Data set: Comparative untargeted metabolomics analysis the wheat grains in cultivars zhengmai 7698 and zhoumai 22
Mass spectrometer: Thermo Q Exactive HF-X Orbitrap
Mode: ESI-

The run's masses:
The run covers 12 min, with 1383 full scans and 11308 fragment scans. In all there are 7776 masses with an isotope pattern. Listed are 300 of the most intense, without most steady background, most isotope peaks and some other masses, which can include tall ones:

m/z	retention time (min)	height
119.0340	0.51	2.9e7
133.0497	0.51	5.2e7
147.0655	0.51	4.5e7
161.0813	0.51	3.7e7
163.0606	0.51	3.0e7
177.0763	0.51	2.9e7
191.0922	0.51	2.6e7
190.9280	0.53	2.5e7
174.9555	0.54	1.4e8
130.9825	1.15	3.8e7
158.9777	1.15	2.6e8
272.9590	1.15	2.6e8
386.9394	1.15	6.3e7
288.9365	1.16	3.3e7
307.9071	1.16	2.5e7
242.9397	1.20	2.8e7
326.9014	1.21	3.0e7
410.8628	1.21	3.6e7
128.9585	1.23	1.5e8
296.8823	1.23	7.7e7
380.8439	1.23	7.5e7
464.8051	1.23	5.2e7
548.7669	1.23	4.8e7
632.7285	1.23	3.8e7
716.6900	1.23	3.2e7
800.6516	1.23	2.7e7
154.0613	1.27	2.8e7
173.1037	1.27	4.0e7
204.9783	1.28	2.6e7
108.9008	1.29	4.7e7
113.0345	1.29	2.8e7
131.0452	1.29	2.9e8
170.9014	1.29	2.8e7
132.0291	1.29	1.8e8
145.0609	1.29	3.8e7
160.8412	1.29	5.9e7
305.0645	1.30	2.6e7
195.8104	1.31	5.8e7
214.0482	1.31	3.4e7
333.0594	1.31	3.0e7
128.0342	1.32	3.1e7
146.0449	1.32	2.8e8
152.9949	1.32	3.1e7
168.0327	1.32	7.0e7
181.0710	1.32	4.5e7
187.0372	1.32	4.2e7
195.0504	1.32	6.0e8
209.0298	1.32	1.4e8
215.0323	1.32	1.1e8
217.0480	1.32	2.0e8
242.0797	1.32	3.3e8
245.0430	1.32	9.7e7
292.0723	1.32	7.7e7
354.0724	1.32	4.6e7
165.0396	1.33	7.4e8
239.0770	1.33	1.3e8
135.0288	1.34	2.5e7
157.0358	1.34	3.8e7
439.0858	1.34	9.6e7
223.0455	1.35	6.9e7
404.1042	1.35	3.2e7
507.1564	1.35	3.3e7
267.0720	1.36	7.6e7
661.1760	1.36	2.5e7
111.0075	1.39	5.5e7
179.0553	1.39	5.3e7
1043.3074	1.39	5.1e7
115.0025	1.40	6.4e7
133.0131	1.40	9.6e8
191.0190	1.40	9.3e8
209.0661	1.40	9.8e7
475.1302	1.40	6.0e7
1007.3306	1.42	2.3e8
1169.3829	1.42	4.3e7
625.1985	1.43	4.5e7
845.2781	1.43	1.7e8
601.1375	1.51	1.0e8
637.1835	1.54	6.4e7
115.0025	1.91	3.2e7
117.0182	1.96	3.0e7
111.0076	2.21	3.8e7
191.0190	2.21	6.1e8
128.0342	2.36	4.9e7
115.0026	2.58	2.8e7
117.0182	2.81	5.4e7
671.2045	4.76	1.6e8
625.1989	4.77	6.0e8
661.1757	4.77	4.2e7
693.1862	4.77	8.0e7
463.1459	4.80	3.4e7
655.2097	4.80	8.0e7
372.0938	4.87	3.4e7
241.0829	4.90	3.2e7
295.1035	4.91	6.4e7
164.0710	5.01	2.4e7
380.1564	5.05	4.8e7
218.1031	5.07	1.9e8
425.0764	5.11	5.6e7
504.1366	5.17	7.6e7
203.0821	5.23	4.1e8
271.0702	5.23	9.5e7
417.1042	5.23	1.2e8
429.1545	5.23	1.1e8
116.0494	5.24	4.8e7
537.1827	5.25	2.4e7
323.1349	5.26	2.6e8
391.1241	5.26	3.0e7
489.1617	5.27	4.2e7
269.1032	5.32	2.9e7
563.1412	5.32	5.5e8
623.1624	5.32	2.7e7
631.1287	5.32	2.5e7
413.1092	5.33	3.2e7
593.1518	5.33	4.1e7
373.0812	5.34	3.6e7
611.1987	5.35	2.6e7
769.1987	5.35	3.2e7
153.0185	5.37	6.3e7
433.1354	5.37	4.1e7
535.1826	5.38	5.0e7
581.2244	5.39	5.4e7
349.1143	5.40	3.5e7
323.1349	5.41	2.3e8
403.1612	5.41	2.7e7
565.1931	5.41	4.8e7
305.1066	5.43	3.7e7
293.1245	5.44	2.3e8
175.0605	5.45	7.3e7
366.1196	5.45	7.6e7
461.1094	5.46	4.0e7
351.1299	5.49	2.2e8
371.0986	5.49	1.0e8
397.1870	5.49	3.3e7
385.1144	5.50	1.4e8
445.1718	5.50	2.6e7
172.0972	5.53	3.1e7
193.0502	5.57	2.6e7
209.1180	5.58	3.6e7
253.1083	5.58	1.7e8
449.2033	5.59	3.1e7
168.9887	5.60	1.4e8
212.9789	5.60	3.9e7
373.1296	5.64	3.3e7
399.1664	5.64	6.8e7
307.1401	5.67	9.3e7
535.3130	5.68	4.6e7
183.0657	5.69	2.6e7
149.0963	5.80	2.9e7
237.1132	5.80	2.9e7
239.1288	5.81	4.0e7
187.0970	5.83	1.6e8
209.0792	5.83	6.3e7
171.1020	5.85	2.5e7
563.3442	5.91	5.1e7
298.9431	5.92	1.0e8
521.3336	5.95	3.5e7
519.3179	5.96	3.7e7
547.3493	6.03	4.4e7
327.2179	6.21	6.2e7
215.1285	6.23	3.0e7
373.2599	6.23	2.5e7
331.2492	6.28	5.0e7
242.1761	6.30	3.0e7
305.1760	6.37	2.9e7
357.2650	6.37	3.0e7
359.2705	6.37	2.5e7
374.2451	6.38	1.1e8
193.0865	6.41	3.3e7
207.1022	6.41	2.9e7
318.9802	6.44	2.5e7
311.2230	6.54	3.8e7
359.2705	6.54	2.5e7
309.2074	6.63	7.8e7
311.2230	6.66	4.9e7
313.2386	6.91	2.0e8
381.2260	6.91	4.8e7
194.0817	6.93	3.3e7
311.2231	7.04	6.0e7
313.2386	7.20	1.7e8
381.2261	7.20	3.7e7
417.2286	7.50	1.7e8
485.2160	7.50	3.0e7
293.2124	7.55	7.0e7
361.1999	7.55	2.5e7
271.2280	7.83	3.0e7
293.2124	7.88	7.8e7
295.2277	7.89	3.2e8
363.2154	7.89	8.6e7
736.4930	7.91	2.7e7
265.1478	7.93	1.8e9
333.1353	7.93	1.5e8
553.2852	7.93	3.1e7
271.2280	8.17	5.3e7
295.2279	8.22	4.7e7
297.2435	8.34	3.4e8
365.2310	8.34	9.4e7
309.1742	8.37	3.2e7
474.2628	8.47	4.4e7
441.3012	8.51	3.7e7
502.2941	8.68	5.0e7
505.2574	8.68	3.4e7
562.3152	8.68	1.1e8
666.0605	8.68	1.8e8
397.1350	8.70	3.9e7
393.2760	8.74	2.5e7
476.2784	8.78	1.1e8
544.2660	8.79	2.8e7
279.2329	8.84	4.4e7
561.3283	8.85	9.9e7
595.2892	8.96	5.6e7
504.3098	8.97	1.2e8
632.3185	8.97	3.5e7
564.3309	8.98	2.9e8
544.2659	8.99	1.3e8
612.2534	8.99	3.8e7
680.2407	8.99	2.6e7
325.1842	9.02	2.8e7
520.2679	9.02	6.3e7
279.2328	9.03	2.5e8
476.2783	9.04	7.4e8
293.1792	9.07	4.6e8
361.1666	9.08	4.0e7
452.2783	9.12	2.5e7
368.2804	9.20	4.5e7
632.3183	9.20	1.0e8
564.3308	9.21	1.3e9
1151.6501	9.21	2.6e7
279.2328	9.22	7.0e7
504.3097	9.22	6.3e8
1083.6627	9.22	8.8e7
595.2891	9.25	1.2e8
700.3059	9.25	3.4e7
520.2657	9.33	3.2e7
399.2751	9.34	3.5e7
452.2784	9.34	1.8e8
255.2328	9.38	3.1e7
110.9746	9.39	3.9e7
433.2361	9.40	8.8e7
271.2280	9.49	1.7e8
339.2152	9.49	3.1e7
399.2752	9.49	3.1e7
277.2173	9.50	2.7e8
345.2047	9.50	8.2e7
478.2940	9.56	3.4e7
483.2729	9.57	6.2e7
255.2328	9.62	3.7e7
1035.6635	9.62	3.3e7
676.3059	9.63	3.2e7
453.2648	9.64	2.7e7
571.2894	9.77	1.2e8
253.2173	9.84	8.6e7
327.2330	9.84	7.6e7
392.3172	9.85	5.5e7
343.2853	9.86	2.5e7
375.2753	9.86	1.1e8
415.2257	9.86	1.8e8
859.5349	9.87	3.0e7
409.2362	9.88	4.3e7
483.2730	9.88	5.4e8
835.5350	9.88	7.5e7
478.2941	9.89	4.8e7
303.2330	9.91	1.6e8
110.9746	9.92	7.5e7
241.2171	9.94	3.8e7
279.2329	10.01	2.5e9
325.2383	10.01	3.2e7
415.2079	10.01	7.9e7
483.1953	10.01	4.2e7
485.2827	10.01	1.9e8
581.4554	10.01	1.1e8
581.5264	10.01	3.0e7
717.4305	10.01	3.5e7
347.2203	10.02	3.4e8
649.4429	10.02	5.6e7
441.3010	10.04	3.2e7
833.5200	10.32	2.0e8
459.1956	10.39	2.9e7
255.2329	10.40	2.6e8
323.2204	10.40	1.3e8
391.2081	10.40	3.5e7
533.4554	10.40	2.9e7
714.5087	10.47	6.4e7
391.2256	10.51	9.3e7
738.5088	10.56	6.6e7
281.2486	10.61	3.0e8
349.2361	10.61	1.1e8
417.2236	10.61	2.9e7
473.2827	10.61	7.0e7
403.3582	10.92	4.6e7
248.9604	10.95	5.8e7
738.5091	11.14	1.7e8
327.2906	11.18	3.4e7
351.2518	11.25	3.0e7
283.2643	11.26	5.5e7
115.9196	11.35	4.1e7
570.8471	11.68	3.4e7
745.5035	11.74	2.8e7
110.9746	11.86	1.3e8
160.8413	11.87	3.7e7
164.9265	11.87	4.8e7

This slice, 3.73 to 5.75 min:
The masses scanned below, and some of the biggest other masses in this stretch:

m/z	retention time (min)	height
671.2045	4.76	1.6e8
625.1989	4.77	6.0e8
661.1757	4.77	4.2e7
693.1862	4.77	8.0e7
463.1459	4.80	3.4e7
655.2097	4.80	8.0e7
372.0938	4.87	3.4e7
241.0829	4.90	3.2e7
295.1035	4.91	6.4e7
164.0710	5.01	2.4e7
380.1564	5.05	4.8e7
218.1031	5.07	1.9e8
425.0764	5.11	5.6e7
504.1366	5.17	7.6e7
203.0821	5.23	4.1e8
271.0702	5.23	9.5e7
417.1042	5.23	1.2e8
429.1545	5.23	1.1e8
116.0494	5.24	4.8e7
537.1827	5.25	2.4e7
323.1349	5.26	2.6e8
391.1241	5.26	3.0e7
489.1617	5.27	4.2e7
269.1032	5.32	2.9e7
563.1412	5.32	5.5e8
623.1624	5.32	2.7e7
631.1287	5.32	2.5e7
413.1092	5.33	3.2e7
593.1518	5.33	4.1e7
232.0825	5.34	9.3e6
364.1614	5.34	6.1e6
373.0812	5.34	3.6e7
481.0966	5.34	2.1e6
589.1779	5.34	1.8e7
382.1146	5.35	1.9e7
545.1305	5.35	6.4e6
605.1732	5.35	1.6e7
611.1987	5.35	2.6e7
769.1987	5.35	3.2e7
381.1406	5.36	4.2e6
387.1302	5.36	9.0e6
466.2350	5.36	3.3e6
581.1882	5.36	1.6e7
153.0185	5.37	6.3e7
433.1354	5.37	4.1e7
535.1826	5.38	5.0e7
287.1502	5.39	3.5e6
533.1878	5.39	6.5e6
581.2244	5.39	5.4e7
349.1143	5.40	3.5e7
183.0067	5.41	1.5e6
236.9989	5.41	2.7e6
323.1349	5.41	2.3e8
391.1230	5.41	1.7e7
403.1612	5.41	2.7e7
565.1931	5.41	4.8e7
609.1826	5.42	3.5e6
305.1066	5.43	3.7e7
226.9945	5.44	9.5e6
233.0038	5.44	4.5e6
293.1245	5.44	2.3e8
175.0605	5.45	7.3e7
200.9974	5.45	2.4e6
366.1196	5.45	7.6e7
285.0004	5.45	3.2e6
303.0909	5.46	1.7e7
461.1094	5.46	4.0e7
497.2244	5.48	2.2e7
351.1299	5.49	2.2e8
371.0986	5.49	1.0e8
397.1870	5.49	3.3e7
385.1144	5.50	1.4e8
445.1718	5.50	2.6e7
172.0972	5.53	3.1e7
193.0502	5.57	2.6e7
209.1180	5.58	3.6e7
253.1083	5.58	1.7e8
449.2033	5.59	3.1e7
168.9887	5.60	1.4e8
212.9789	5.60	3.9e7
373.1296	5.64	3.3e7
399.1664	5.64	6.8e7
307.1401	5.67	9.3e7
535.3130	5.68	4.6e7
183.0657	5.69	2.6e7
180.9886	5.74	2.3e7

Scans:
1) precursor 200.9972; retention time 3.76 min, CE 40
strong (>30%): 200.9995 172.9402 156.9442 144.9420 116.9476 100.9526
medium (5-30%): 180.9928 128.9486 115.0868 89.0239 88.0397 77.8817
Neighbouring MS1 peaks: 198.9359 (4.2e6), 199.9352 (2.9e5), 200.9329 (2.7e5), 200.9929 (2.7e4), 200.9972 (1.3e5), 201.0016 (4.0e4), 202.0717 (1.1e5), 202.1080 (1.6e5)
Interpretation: Reads as inorganic or metal-containing ion. The spectrum may be mixed.

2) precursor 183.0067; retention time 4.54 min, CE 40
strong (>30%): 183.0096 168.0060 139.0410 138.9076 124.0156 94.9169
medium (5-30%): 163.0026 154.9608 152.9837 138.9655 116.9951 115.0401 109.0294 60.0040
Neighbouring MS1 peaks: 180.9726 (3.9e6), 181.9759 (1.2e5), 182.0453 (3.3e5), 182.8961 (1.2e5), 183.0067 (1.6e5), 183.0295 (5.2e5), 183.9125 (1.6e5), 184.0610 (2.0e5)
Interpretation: Not annotated. The spectrum may be mixed.

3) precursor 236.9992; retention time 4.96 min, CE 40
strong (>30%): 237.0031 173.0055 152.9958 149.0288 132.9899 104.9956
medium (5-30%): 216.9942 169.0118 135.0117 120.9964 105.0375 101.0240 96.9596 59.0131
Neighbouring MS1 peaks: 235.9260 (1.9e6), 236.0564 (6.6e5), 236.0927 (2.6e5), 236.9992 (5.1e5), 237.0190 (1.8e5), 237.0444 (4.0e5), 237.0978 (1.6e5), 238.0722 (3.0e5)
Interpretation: Ion formula probably C6H3F6O3-. The spectrum may be mixed.
Peak assignments:
  m/z 152.9958 C5HF4O- (CH2F2O2 lost)
  m/z 132.9899 C5F3O-
  m/z 104.9956 C4F3-
  m/z 59.0131 C2H3O2-

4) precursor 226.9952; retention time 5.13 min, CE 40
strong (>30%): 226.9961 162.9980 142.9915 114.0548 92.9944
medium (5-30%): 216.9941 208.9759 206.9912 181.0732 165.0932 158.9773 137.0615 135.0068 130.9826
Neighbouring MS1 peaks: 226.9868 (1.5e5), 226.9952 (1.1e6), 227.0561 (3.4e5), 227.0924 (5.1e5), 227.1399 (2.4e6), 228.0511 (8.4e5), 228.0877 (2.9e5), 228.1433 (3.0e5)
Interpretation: Composition C5H2F7O2-; not identified further.
Peak assignments:
  m/z 226.9961 precursor
  m/z 162.9980 C4HF6- (CHFO2 lost)
  m/z 142.9915 C4F5- (CH2F2O2 lost)
  m/z 92.9944 C3F3-

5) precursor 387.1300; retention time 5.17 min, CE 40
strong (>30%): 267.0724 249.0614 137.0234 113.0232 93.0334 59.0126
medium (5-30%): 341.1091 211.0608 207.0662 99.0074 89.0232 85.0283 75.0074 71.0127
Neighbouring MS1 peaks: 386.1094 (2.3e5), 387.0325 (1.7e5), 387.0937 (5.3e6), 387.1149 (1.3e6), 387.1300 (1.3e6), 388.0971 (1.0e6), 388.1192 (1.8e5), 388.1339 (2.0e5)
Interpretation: Ion formula probably C17H23O10-. The spectrum may be mixed.
Peak assignments:
  m/z 211.0608 C10H11O5-
  m/z 137.0234 C7H5O3-
  m/z 113.0232 C5H5O3-
  m/z 99.0074 C4H3O3-
  m/z 93.0334 C6H5O-
  m/z 89.0232 C3H5O3-
  m/z 85.0283 C4H5O2-
  m/z 75.0074 C2H3O3-
  m/z 71.0127 C3H3O2-
  m/z 59.0126 C2H3O2-

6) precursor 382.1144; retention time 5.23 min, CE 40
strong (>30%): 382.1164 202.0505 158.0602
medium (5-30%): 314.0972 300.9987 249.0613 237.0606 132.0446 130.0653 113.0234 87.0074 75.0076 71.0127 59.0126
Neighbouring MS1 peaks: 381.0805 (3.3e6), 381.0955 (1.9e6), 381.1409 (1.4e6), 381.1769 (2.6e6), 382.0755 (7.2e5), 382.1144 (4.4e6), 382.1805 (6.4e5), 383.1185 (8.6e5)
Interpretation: Neutral losses: C6H12O6 to 202.0505.

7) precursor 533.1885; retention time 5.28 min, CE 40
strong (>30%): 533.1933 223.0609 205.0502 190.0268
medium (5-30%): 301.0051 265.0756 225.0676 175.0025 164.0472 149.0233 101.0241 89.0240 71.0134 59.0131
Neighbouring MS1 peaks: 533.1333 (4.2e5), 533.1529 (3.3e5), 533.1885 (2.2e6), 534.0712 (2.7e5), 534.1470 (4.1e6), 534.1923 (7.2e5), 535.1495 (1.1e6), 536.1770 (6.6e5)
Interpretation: Formula candidates: C24H29N4O10- 0.21.

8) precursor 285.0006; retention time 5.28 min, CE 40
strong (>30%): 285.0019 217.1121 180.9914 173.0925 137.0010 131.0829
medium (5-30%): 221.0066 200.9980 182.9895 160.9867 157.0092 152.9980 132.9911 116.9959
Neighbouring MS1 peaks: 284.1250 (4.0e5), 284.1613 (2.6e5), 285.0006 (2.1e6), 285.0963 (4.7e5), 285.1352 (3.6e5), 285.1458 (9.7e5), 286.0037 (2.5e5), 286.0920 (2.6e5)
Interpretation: No annotation. The spectrum may be mixed.

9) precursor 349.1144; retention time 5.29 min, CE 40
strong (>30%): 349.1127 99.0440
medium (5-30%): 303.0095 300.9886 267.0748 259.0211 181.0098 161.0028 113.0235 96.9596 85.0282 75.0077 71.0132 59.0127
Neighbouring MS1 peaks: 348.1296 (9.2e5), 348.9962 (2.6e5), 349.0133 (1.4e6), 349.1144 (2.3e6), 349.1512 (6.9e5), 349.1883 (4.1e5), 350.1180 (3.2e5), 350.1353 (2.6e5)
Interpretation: Likely formula C14H22O10 ([M-H]-, ion C14H21O10-). The spectrum may be mixed.
Peak assignments:
  m/z 349.1127 precursor
  m/z 113.0235 C5H5O3-
  m/z 99.0440 C5H7O2-
  m/z 85.0282 C4H5O2-
  m/z 75.0077 C2H3O3-
  m/z 71.0132 C3H3O2-
  m/z 59.0127 C2H3O2-

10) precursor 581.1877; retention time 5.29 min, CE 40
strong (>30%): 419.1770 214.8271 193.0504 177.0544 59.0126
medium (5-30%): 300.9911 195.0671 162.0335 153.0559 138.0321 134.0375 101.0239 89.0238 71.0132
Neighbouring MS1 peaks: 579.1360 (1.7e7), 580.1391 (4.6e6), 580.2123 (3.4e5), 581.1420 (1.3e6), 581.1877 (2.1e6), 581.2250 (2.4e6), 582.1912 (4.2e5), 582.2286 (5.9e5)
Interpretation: Likely formula C26H32O12 ([M+HCOO]-, ion C27H33O14-). Another ion of the same compound would help confirm this. The spectrum may be mixed.
Peak assignments:
  m/z 193.0504 C10H9O4-
  m/z 177.0544 C10H9O3-
  m/z 138.0321 C7H6O3-•
  m/z 134.0375 C8H6O2-•
  m/z 101.0239 C4H5O3-
  m/z 89.0238 C3H5O3-
  m/z 71.0132 C3H3O2-
  m/z 59.0126 C2H3O2-

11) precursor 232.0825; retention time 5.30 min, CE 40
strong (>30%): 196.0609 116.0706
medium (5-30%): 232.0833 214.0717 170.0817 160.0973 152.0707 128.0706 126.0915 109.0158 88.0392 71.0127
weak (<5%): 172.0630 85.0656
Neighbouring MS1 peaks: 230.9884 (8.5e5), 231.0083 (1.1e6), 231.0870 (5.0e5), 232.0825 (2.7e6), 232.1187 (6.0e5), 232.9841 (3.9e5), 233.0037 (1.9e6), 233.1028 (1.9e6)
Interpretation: [M-H]- of C9H15NO6, probably CC(C)C(NC(=O)C(O)CC(=O)O)C(=O)O. Class: Carboxylic acids and derivatives.
Peak assignments:
  m/z 232.0833 precursor
  m/z 214.0717 C9H12NO5- (H2O lost)
  m/z 196.0609 C9H10NO4- (2 H2O lost)
  m/z 170.0817 C8H12NO3- (CH2O3 lost)
  m/z 160.0973 C7H14NO3- (C2O3 lost)
  m/z 152.0707 C8H10NO2- (CH4O4 lost)
  m/z 128.0706 C6H10NO2-
  m/z 126.0915 C7H12NO-
  m/z 116.0706 C5H10NO2- from *NC(C(=O)O)C(C)C
  m/z 109.0158 C5H3NO2-•
  m/z 88.0392 C3H6NO2-
  m/z 85.0656 C5H9O-
  m/z 71.0127 C3H3O2-
Possible structures for C9H15NO6 [M-H]- (probability):
  CC(C)C(NC(=O)C(O)CC(=O)O)C(=O)O, p=0.74
  other, p=0.26

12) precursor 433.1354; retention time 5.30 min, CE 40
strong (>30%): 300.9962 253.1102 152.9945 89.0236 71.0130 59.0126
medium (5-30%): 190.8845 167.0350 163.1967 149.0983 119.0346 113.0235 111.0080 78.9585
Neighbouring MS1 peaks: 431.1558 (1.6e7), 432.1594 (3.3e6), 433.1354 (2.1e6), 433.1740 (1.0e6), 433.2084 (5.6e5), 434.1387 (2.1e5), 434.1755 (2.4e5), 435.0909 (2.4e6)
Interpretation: Composition C18H25O12-; not identified further.

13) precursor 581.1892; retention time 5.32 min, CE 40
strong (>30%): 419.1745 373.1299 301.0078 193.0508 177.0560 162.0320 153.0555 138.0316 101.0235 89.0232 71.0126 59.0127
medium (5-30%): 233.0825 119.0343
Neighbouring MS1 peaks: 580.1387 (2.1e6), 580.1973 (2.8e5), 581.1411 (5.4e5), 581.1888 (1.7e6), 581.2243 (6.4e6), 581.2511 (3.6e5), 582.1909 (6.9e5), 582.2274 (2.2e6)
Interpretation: Likely formula C26H32O12 ([M+HCOO]-, ion C27H33O14-). Another ion of the same compound would help confirm this. The spectrum may be mixed.
Peak assignments:
  m/z 162.0320 C9H6O3-•
  m/z 153.0555 C8H9O3-
  m/z 138.0316 C7H6O3-•
  m/z 119.0343 C4H7O4-
  m/z 101.0235 C4H5O3-
  m/z 89.0232 C3H5O3-
  m/z 71.0126 C3H3O2-
  m/z 59.0127 C2H3O2-

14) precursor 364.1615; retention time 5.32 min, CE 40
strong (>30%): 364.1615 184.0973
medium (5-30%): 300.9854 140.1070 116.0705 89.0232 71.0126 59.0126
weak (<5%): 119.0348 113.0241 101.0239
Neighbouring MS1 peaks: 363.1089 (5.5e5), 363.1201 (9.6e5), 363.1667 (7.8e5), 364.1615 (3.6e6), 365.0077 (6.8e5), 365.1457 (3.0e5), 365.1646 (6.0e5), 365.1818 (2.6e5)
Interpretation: Likely formula C15H27NO9 ([M-H]-, ion C15H26NO9-).
Peak assignments:
  m/z 364.1615 precursor
  m/z 184.0973 C9H14NO3-
  m/z 140.1070 C8H14NO-
  m/z 116.0705 C5H10NO2-
  m/z 101.0239 C4H5O3-
  m/z 89.0232 C3H5O3-
  m/z 71.0126 C3H3O2-
  m/z 59.0126 C2H3O2-

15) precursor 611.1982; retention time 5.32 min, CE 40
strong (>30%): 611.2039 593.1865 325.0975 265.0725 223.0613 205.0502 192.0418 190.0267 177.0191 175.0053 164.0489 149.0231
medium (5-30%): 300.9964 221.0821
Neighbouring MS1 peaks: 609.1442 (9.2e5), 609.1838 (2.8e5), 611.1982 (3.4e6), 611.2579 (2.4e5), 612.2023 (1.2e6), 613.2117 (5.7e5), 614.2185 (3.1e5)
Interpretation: Composition C28H35O15-; not identified further.
Peak assignments:
  m/z 205.0502 C11H9O4-
  m/z 192.0418 C10H8O4-•
  m/z 190.0267 C10H6O4-•
  m/z 177.0191 C9H5O4-
  m/z 149.0231 C8H5O3-

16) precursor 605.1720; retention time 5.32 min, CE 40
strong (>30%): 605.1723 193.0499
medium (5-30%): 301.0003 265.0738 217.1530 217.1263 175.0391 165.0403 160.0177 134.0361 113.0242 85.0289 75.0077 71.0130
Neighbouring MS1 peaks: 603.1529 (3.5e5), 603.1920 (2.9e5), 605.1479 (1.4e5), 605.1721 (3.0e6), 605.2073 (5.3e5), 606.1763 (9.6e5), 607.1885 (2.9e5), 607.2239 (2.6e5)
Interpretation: Unassigned.

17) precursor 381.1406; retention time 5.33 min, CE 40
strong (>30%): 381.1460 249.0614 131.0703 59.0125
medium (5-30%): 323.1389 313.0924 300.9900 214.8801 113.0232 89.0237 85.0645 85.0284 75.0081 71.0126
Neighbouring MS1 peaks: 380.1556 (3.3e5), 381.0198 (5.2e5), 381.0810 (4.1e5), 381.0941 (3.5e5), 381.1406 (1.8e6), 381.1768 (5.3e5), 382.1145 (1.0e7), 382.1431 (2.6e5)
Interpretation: Unassigned. The spectrum may be mixed.

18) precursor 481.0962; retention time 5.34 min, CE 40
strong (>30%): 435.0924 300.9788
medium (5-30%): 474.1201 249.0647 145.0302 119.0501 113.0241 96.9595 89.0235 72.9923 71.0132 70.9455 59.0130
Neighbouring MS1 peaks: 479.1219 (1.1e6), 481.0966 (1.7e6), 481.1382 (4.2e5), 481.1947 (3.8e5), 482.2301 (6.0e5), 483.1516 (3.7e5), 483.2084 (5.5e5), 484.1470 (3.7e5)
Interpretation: Composition C19H20F3O11-; not identified further. Another ion of the same compound would help confirm this.
Peak assignments:
  m/z 89.0235 C3H5O3-
  m/z 72.9923 C2HO3-
  m/z 71.0132 C3H3O2-
  m/z 59.0130 C2H3O2-

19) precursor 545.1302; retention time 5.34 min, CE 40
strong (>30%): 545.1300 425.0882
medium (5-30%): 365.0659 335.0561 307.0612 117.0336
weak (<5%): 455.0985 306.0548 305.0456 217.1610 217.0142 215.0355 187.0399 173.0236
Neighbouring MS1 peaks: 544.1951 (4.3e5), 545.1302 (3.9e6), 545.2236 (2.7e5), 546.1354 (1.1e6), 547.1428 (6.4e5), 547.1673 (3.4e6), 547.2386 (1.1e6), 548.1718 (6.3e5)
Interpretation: Composition C26H25O13-; not identified further.

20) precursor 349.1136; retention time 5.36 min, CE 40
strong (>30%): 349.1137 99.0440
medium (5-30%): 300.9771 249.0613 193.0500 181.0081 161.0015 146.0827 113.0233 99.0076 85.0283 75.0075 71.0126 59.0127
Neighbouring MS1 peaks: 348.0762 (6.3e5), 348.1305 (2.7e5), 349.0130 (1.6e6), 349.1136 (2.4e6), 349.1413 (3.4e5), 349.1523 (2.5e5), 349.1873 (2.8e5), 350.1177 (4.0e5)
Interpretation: Composition C14H21O10-; not identified further. A better scan would help confirm this. The spectrum may be mixed.
Peak assignments:
  m/z 349.1137 precursor
  m/z 113.0233 C5H5O3-
  m/z 99.0440 C5H7O2-
  m/z 99.0076 C4H3O3-
  m/z 85.0283 C4H5O2-
  m/z 75.0075 C2H3O3-
  m/z 71.0126 C3H3O2-
  m/z 59.0127 C2H3O2-

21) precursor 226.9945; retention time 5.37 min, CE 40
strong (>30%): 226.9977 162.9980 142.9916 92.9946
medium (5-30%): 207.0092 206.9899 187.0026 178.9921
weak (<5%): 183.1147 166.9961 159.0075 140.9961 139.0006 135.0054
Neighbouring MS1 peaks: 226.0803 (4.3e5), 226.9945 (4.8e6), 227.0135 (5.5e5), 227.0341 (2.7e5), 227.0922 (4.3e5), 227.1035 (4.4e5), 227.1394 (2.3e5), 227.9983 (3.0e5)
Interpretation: Composition C5H2F7O2-; not identified further.
Peak assignments:
  m/z 178.9921 C4HF6O- (CHFO lost)
  m/z 162.9980 C4HF6- (CHFO2 lost)
  m/z 142.9916 C4F5- (CH2F2O2 lost)
  m/z 92.9946 C3F3-

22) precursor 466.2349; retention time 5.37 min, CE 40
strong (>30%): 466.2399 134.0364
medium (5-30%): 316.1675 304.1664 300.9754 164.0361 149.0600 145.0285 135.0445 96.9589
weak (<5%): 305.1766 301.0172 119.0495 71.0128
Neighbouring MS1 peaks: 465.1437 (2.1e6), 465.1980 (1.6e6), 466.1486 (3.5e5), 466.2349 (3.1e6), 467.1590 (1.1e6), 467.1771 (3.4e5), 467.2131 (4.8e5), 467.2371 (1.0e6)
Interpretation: No confident match or formula.

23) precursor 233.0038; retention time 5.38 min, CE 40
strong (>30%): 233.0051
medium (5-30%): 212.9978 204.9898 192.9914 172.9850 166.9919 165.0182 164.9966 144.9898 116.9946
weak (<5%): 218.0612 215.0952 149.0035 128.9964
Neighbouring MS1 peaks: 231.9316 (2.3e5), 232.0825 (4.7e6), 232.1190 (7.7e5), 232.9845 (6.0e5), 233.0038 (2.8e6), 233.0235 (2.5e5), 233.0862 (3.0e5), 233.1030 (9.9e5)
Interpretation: Unknown.

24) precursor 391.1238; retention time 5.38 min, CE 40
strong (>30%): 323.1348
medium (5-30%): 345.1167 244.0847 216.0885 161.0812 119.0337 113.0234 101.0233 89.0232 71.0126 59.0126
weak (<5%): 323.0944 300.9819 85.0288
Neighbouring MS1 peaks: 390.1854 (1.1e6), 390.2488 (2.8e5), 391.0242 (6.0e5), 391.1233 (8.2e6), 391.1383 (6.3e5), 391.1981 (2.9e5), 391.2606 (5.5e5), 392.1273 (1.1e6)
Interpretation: Ion formula probably C14H24NaO11-. Another ion of the same compound would help confirm this.

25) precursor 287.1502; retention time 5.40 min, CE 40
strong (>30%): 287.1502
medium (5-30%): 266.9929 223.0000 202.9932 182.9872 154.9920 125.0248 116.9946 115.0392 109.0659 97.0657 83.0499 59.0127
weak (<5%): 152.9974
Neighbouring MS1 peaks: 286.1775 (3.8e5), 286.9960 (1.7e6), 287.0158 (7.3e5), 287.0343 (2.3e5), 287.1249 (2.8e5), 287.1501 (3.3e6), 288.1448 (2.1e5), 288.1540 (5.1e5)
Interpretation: No confident match or formula.

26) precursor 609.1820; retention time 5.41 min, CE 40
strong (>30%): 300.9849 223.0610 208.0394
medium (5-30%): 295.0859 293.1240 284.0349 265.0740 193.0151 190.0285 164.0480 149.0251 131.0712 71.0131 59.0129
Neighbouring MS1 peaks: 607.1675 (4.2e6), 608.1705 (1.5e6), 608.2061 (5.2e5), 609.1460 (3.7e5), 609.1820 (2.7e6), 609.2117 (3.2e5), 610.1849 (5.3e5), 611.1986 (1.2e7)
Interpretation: No confident match or formula.

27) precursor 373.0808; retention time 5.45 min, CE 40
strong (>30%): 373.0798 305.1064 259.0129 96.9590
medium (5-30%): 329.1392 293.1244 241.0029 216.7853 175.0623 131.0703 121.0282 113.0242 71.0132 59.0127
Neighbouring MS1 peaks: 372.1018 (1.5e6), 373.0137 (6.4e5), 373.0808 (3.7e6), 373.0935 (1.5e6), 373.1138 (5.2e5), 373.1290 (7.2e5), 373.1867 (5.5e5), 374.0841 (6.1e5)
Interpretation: Likely formula C12H22O11S ([M-H]-, ion C12H21O11S-). The spectrum may be mixed.

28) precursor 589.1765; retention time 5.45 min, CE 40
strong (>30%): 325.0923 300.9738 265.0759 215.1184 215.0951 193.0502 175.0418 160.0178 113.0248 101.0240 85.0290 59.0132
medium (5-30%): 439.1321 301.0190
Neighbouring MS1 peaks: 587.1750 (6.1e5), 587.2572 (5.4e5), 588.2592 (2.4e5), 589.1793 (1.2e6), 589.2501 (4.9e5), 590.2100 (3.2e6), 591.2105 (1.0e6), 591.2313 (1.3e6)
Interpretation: Likely formula C25H34O16 ([M-H]-, ion C25H33O16-).

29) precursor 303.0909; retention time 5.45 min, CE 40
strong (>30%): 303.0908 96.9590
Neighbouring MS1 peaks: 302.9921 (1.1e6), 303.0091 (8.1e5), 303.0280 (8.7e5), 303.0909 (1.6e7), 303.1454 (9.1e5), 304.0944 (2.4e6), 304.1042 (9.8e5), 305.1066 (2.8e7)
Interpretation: Likely formula C13H20O6S ([M-H]-, ion C13H19O6S-).
Peak assignments:
  m/z 303.0908 precursor
  m/z 96.9590 HO4S-

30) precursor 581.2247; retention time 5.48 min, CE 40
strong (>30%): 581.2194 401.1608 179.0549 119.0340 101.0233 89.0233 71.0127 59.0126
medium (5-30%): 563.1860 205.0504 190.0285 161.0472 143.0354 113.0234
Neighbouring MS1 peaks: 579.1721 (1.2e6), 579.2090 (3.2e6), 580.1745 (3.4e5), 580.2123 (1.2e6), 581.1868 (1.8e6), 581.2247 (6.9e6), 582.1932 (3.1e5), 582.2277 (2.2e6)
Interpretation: Ion formula probably C28H37O13-. Another ion of the same compound would help confirm this.
Peak assignments:
  m/z 581.2194 precursor
  m/z 179.0549 C6H11O6-
  m/z 119.0340 C4H7O4-
  m/z 113.0234 C5H5O3-
  m/z 101.0233 C4H5O3-
  m/z 89.0233 C3H5O3-
  m/z 71.0127 C3H3O2-
  m/z 59.0126 C2H3O2-

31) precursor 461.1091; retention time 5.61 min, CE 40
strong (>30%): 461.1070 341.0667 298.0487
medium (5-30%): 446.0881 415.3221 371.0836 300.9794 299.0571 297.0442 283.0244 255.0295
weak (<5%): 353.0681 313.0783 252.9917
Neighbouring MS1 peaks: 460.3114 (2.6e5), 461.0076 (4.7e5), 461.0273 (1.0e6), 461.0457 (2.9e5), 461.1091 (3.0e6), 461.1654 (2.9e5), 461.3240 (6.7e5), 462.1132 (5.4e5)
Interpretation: Composition C22H21O11-; not identified further. The spectrum may be mixed.

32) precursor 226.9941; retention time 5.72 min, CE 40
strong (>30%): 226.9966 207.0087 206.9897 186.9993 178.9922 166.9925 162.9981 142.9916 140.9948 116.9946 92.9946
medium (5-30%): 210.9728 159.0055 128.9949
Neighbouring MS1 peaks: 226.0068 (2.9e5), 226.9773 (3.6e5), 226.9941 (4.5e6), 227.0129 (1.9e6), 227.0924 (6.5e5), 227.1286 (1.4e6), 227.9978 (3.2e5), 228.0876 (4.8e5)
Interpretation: No confident match or formula. The spectrum may be mixed.

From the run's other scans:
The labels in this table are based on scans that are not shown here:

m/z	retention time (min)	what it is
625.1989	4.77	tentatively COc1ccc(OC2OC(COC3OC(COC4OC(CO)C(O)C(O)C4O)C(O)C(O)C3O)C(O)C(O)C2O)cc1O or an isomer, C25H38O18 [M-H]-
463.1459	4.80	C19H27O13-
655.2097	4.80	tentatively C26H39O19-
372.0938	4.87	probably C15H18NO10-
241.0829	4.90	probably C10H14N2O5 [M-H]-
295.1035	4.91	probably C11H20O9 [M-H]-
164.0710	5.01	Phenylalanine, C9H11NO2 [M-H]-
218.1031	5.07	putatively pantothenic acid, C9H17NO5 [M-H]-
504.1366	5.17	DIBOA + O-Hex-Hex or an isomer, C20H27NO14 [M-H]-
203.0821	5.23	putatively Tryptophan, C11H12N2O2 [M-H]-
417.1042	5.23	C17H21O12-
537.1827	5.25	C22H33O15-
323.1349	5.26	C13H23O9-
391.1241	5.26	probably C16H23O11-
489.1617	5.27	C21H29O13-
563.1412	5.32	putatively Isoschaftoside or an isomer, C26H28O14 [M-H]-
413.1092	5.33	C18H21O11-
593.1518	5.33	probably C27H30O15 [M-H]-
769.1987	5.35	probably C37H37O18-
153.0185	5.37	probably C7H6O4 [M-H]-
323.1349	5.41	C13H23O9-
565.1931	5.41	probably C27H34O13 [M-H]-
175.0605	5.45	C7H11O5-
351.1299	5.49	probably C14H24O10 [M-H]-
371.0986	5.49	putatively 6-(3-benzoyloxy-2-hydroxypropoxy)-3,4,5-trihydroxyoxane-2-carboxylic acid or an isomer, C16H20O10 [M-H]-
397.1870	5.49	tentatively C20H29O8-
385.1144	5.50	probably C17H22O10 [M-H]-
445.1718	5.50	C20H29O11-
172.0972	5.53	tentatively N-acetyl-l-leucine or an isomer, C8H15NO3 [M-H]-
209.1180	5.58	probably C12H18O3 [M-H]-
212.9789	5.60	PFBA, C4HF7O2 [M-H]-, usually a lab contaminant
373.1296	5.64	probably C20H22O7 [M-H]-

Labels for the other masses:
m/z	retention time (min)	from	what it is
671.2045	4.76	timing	probably [M+HCOO]- of the molecule that gives 625.1989 (C25H38O18)
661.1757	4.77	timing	probably [M+Cl]- of the molecule that gives 625.1989 (C25H38O18)
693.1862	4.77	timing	probably [M-H+HCOONa]- of the molecule that gives 625.1989 (C25H38O18)
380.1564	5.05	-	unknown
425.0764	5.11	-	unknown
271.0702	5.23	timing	probably [M-H+HCOONa]- of the molecule that gives 203.0821 (putatively Tryptophan)
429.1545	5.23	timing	probably [2M+Na-2H]- of the molecule that gives 203.0821 (putatively Tryptophan)
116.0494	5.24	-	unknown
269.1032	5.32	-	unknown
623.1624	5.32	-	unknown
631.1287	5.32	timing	probably [M-H+HCOONa]- of the molecule that gives 563.1412 (putatively Isoschaftoside or an isomer)
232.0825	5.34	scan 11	likely CC(C)C(NC(=O)C(O)CC(=O)O)C(=O)O, C9H15NO6 [M-H]-
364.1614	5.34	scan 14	probably C15H27NO9 [M-H]-
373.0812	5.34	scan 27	probably C12H22O11S [M-H]- (the spectrum may be mixed)
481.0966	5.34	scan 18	probably C19H20F3O11-
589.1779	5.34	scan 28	probably C25H34O16 [M-H]-
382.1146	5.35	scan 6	unknown
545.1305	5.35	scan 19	probably C26H25O13-
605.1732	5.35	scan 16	unknown
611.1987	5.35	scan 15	C28H35O15-
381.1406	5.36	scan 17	unknown
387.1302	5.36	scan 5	tentatively C17H23O10- (the spectrum may be mixed)
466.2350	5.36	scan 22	unknown
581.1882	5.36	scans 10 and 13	probably C26H32O12 [M+HCOO]- (the spectrum may be mixed)
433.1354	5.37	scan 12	probably C18H25O12-
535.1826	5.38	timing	probably [M-H]- of the molecule that gives 581.1882 (C26H32O12)
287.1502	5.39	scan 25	unknown
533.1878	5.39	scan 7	unknown
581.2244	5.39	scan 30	tentatively C28H37O13-
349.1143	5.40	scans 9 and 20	probably C14H22O10 [M-H]- (the spectrum may be mixed)
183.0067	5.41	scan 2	unknown
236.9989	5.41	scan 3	tentatively C6H3F6O3- (the spectrum may be mixed)
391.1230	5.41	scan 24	tentatively C14H24NaO11-
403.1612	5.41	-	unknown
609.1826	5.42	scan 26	unknown
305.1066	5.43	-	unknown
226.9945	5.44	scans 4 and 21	C5H2F7O2-
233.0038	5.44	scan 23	unknown
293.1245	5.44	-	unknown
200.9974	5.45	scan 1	probably an inorganic or metal-containing ion
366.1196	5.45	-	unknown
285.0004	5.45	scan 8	unknown
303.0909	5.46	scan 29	probably C13H20O6S [M-H]-
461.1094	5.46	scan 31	probably C22H21O11- (the spectrum may be mixed)
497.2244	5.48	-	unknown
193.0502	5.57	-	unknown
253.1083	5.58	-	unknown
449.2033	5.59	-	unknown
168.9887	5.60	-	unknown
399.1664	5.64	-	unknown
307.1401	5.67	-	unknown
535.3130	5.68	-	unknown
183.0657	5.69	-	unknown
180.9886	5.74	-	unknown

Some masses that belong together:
- At 4.77 min, 4 masses probably come from one molecule, tentatively COc1ccc(OC2OC(COC3OC(COC4OC(CO)C(O)C(O)C4O)C(O)C(O)C3O)C(O)C(O)C2O)cc1O or an isomer (C25H38O18): 625.1989 [M-H]-, 671.2045 [M+HCOO]-, 661.1757 [M+Cl]- and 693.1862 [M-H+HCOONa]-.
- At 5.23 min, 3 masses probably come from one molecule, putatively Tryptophan (C11H12N2O2): 203.0821 [M-H]-, 271.0702 [M-H+HCOONa]- and 429.1545 [2M+Na-2H]-.
- At 5.32 min, 2 masses probably come from one molecule, putatively Isoschaftoside or an isomer (C26H28O14): 563.1412 [M-H]- and 631.1287 [M-H+HCOONa]-.
- At 5.36 min, 2 masses probably come from one molecule, C26H32O12: 581.1882 [M+HCOO]- and 535.1826 [M-H]-.